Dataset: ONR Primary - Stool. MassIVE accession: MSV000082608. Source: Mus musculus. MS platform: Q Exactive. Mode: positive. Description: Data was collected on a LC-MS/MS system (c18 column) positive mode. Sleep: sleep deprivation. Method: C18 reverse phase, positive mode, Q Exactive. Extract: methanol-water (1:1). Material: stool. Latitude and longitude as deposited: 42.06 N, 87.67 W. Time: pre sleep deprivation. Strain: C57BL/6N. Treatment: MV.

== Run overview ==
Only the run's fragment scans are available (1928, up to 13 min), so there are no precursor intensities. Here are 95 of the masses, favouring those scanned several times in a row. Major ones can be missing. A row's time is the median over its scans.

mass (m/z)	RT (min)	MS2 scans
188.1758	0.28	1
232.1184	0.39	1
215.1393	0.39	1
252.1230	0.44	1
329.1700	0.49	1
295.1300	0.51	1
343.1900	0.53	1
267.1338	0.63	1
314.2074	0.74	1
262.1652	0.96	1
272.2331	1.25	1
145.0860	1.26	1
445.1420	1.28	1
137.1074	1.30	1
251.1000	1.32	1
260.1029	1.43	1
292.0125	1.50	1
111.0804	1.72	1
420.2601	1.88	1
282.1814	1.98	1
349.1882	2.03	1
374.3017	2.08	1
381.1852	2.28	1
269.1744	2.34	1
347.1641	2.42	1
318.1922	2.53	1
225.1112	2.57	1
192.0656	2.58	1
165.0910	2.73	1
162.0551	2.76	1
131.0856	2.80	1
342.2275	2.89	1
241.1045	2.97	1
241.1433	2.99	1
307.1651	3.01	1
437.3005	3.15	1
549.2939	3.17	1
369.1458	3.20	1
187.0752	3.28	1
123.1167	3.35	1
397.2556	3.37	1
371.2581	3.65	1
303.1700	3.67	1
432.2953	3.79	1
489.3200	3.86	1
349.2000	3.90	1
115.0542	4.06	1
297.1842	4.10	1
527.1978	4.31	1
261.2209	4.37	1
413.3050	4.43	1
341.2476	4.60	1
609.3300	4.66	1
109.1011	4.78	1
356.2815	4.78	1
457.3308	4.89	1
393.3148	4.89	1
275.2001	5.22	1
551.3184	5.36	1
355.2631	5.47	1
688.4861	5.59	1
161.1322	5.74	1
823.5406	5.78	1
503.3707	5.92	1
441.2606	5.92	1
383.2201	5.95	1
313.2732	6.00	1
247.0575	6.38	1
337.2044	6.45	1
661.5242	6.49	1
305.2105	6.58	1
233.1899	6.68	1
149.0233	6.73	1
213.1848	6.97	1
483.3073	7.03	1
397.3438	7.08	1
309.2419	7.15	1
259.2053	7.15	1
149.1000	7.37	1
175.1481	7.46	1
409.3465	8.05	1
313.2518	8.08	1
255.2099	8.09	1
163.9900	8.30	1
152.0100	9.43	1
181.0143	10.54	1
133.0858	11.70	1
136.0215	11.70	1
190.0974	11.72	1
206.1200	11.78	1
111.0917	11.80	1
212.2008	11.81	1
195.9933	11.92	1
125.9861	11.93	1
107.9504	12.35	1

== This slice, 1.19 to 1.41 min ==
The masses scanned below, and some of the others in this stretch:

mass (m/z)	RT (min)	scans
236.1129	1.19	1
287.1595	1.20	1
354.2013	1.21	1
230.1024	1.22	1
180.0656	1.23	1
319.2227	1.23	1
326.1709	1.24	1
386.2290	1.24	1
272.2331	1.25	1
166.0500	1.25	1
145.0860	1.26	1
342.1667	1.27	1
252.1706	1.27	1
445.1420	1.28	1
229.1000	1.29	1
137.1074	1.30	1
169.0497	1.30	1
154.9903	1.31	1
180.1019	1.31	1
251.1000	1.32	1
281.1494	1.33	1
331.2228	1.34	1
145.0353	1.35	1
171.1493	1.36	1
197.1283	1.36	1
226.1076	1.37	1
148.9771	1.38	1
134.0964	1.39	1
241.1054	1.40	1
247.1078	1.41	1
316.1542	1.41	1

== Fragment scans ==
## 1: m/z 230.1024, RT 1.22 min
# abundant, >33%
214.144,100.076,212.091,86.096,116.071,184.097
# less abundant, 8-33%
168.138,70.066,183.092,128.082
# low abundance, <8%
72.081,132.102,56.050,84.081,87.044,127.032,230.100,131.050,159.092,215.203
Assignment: Likely formula C10H15NO5 ([M+H]+, ion C10H16NO5+). (p = 0.92).
Chance of each structure for C10H15NO5 [M+H]+:
1-(4-carboxybutanoyl)pyrrolidine-2-carboxylic acid, O=C(O)CCCC(=O)N1CCCC1C(=O)O: 12%
CC(CC(=O)O)C(=O)N1CCCC1C(=O)O: 4%
something else: 84%
Peak assignments:
230.100 = C10H16NO5+ (precursor)
212.091 = C10H14NO4+ loss of H2O
184.097 = C9H14NO3+ loss of CH2O2
132.102 = C6H14NO2+ loss of C4H2O3
116.071 = C5H10NO2+
100.076 = C5H10NO+
87.044 = C4H7O2+
86.096 = C5H12N+
84.081 = C5H10N+
72.081 = C4H10N+
70.066 = C4H8N+
56.050 = C3H6N+

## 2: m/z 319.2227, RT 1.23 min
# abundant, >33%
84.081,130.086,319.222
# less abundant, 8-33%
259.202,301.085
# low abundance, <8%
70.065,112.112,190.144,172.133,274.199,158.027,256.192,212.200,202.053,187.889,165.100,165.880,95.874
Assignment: Likely formula C15H30N2O5 ([M+H]+, ion C15H31N2O5+). (p = 0.89). Likely class: Carboxylic acids and derivatives.
Chance of each structure for C15H30N2O5 [M+H]+:
Pegvaliase, COCCOCCCCCC(=O)NCCCCC(N)C(=O)O: 35%
something else: 65%
Peak assignments:
319.222 = C15H31N2O5+ (precursor)
259.202 = C13H27N2O3+ loss of C2H4O2
190.144 = C9H20NO3+
172.133 = C9H18NO2+
130.086 = C6H12NO2+
112.112 = C7H14N+
84.081 = C5H10N+
70.065 = C4H8N+

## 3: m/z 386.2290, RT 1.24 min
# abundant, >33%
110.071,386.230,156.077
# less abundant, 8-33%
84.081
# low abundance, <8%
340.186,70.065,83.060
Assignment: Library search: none. Formula candidates: C18H32N3O6+, score 0.42. Low-mass fragments fit 156.077 C6H10N3O2+, 110.071 C5H8N3+, 84.081 C5H10N+, 70.065 C4H8N+.

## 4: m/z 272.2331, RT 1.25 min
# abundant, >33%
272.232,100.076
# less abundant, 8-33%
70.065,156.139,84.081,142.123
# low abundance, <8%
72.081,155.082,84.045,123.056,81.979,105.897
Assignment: Tentative composition C14H30N3O2+. (p = 0.74).
Peak assignments:
272.232 = C14H30N3O2+ (precursor)
156.139 = C9H18NO+
142.123 = C8H16NO+
123.056 = C6H7N2O+
100.076 = C5H10NO+
84.081 = C5H10N+
84.045 = C4H6NO+
72.081 = C4H10N+
70.065 = C4H8N+

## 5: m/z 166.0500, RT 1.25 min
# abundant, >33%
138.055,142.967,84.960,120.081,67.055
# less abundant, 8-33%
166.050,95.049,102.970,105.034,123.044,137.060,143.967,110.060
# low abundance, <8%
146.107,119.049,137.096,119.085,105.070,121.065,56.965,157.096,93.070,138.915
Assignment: Tentative composition C8H8NO3+. This spectrum alone may not be enough to confirm it.

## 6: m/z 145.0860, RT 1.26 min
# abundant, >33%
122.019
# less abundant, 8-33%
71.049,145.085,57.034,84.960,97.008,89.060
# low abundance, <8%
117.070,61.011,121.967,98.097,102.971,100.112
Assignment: Composition C7H13O3+; not identified further. Much of the strong signal is not assigned to this ion.

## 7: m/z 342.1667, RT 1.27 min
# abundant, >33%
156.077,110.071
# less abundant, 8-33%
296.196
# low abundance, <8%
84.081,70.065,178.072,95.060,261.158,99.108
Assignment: Tentative composition C15H24N3O6+. This scan alone may not settle the call. (p = 0.60).
Peak assignments:
156.077 = C6H10N3O2+
110.071 = C5H8N3+
95.060 = C5H7N2+
84.081 = C5H10N+
70.065 = C4H8N+

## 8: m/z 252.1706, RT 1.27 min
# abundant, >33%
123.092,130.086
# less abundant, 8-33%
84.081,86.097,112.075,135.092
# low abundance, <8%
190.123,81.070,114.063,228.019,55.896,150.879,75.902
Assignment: Composition C13H22N3O2+; not identified further. (p = 0.90).
Peak assignments:
190.123 = C12H16NO+ loss of CH6N2O
135.092 = C8H11N2+
130.086 = C6H12NO2+
123.092 = C7H11N2+
112.075 = C6H10NO+
86.097 = C5H12N+
84.081 = C5H10N+
81.070 = C6H9+

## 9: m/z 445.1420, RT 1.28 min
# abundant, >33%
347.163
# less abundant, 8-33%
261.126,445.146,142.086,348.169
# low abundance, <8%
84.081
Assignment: Likely formula C15H29N2O9PS ([M+H]+, ion C15H30N2O9PS+). This scan alone may not settle the call. (p = 0.71).
Chance of each structure for C15H29N2O9PS [M+H]+:
CC(O)CC(=O)SCCNC(=O)CCNC(=O)C(O)C(C)(C)COP(=O)(O)O (in silico): 10%
something else: 90%
Peak assignments:
445.146 = C15H30N2O9PS+ (precursor)
347.163 = C15H27N2O5S+ loss of H3PO4
142.086 = C7H12NO2+
84.081 = C5H10N+

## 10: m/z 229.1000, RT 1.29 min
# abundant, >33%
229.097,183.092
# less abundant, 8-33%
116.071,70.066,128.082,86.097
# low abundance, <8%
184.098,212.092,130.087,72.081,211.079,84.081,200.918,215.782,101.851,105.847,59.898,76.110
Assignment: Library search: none. No confident formula. Low-mass fragments fit 130.087 C6H12NO2+, 116.071 C5H10NO2+, 86.097 C5H12N+, 70.066 C4H8N+.

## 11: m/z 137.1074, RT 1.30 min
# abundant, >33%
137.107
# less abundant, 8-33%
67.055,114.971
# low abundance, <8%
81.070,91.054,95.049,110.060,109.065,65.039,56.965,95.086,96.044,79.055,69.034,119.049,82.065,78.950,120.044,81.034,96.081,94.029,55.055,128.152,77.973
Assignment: Tentative composition C8H13N2+. Another ion of the same compound would help confirm this. (p = 0.80).
Peak assignments:
137.107 = C8H13N2+ (precursor)
96.081 = C6H10N+ loss of C2H3N
95.086 = C7H11+ loss of CH2N2
91.054 = C7H7+ loss of CH6N2
82.065 = C5H8N+ loss of C3H5N
81.070 = C6H9+ loss of C2H4N2
79.055 = C6H7+ loss of C2H6N2
67.055 = C5H7+ loss of C3H6N2
65.039 = C5H5+ loss of C3H8N2

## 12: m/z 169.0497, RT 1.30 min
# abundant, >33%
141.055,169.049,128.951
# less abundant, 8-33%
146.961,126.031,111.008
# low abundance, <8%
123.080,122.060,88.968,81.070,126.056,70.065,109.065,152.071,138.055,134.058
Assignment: Likely formula C8H8O4 ([M+H]+, ion C8H9O4+). (p = 0.72).
Chance of each structure for C8H8O4 [M+H]+:
3-methoxy-6-methylcyclohex-5-ene-1,2,4-trione, COC1C(=O)C=C(C)C(=O)C1=O: 13%
3-hydroxy-4-methoxy-6-oxocyclohexa-2,4-diene-1-carbaldehyde, COC1=CC(=O)C(C=O)C=C1O: 3%
something else: 84%
Peak assignments:
169.049 = C8H9O4+ (precursor)
141.055 = C7H9O3+ loss of CO
126.031 = C6H6O3+•
111.008 = C5H3O3+ loss of C3H6O

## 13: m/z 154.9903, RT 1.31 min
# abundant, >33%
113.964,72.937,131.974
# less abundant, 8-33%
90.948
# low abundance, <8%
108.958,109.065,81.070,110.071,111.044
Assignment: Reads as inorganic or metal-containing ion. (p = 0.80)

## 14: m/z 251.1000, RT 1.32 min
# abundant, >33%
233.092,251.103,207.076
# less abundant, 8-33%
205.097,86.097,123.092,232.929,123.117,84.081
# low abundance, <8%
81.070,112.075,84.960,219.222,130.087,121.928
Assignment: Tentative composition C12H15N2O4+. (p = 0.79).
Peak assignments:
251.103 = C12H15N2O4+ (precursor)
233.092 = C12H13N2O3+ loss of H2O
207.076 = C10H11N2O3+ loss of C2H4O
205.097 = C11H13N2O2+ loss of CH2O2
130.087 = C6H12NO2+
123.117 = C9H15+
123.092 = C7H11N2+
112.075 = C6H10NO+
84.081 = C5H10N+
81.070 = C6H9+

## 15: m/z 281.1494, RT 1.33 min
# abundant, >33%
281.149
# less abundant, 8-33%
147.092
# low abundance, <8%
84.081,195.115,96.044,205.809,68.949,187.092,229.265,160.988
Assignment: Composition C14H21N2O4+; not identified further. This scan alone may not settle the call. (p = 0.93).
Peak assignments:
281.149 = C14H21N2O4+ (precursor)
147.092 = C9H11N2+
96.044 = C5H6NO+
84.081 = C5H10N+

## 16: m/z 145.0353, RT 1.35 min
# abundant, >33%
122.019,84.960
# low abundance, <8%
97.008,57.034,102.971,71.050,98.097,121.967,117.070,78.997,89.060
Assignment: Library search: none. No confident formula.

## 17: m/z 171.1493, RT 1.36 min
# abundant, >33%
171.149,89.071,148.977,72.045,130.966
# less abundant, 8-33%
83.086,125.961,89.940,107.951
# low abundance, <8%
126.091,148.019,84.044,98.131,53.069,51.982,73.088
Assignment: Tentatively 3-Cyclohexyl-1,1-dimethylurea, CN(C)C(=O)NC1CCCCC1 (C9H18N2O, [M+H]+). (p = 0.59).
Chance of each structure for C9H18N2O [M+H]+:
3-Cyclohexyl-1,1-dimethylurea, CN(C)C(=O)NC1CCCCC1: 59%
something else: 41%
Peak assignments:
171.149 = C9H19N2O+ (precursor)
126.091 = C7H12NO+ loss of C2H7N
89.071 = C3H9N2O+ loss of C6H10
84.044 = C4H6NO+ loss of C5H13N
83.086 = C6H11+ loss of C3H8N2O
72.045 = C3H6NO+ loss of C6H13N

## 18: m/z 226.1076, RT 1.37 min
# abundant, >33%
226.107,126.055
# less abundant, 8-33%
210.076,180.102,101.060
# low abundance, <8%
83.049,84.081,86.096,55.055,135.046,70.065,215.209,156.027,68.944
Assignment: Likely formula C11H15NO4 ([M+H]+, ion C11H16NO4+). This scan alone may not settle the call. (p = 0.85).
Chance of each structure for C11H15NO4 [M+H]+:
Cc1cc(O)cc(=O)n1C(C(=O)O)C(C)C (in silico): 13%
Cc1c(O)c(=O)ccn1C1CCC(CO)O1: 5%
5-(3-hydroxy-2-methyl-4-oxo-1-pyridinyl)pentanoic acid, Cc1c(O)c(=O)ccn1CCCCC(=O)O: 3%
something else: 79%
Peak assignments:
226.107 = C11H16NO4+ (precursor)
210.076 = C10H12NO4+ loss of CH4
180.102 = C10H14NO2+ loss of CH2O2
126.055 = C6H8NO2+
101.060 = C5H9O2+
86.096 = C5H12N+
84.081 = C5H10N+
83.049 = C5H7O+
70.065 = C4H8N+
55.055 = C4H7+

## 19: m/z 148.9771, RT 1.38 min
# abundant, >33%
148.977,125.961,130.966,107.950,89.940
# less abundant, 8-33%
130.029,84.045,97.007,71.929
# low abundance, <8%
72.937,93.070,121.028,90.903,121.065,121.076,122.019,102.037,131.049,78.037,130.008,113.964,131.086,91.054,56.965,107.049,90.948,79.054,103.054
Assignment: Reads as inorganic or metal-containing ion. (p = 0.80)

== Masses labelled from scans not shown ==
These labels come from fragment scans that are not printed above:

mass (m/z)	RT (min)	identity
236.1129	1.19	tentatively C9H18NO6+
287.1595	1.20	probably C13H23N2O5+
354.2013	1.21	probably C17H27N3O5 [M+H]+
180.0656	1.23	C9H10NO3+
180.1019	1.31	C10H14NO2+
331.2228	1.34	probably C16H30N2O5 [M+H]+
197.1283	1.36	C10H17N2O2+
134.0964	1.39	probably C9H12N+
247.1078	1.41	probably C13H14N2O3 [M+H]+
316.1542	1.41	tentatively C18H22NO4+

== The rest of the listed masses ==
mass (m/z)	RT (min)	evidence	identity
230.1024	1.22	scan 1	probably C10H15NO5 [M+H]+
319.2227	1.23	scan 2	probably C15H30N2O5 [M+H]+
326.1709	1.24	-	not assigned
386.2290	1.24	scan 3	not assigned
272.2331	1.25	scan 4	tentatively C14H30N3O2+
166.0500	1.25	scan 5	tentatively C8H8NO3+
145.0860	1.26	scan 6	probably C7H13O3+ (the spectrum may be mixed)
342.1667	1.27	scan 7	tentatively C15H24N3O6+
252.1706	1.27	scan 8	C13H22N3O2+
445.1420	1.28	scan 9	probably C15H29N2O9PS [M+H]+
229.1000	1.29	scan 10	not assigned
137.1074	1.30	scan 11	tentatively C8H13N2+
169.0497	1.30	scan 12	probably C8H8O4 [M+H]+
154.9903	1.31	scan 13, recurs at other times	probably an inorganic or metal-containing ion (perhaps background, or a peak's tail)
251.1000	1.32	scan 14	tentatively C12H15N2O4+
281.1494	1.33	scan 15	probably C14H21N2O4+
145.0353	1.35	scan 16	not assigned
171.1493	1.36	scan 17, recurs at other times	tentatively 3-Cyclohexyl-1,1-dimethylurea, C9H18N2O [M+H]+ (perhaps background, or a peak's tail)
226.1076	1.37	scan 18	probably C11H15NO4 [M+H]+
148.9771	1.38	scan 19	probably an inorganic or metal-containing ion
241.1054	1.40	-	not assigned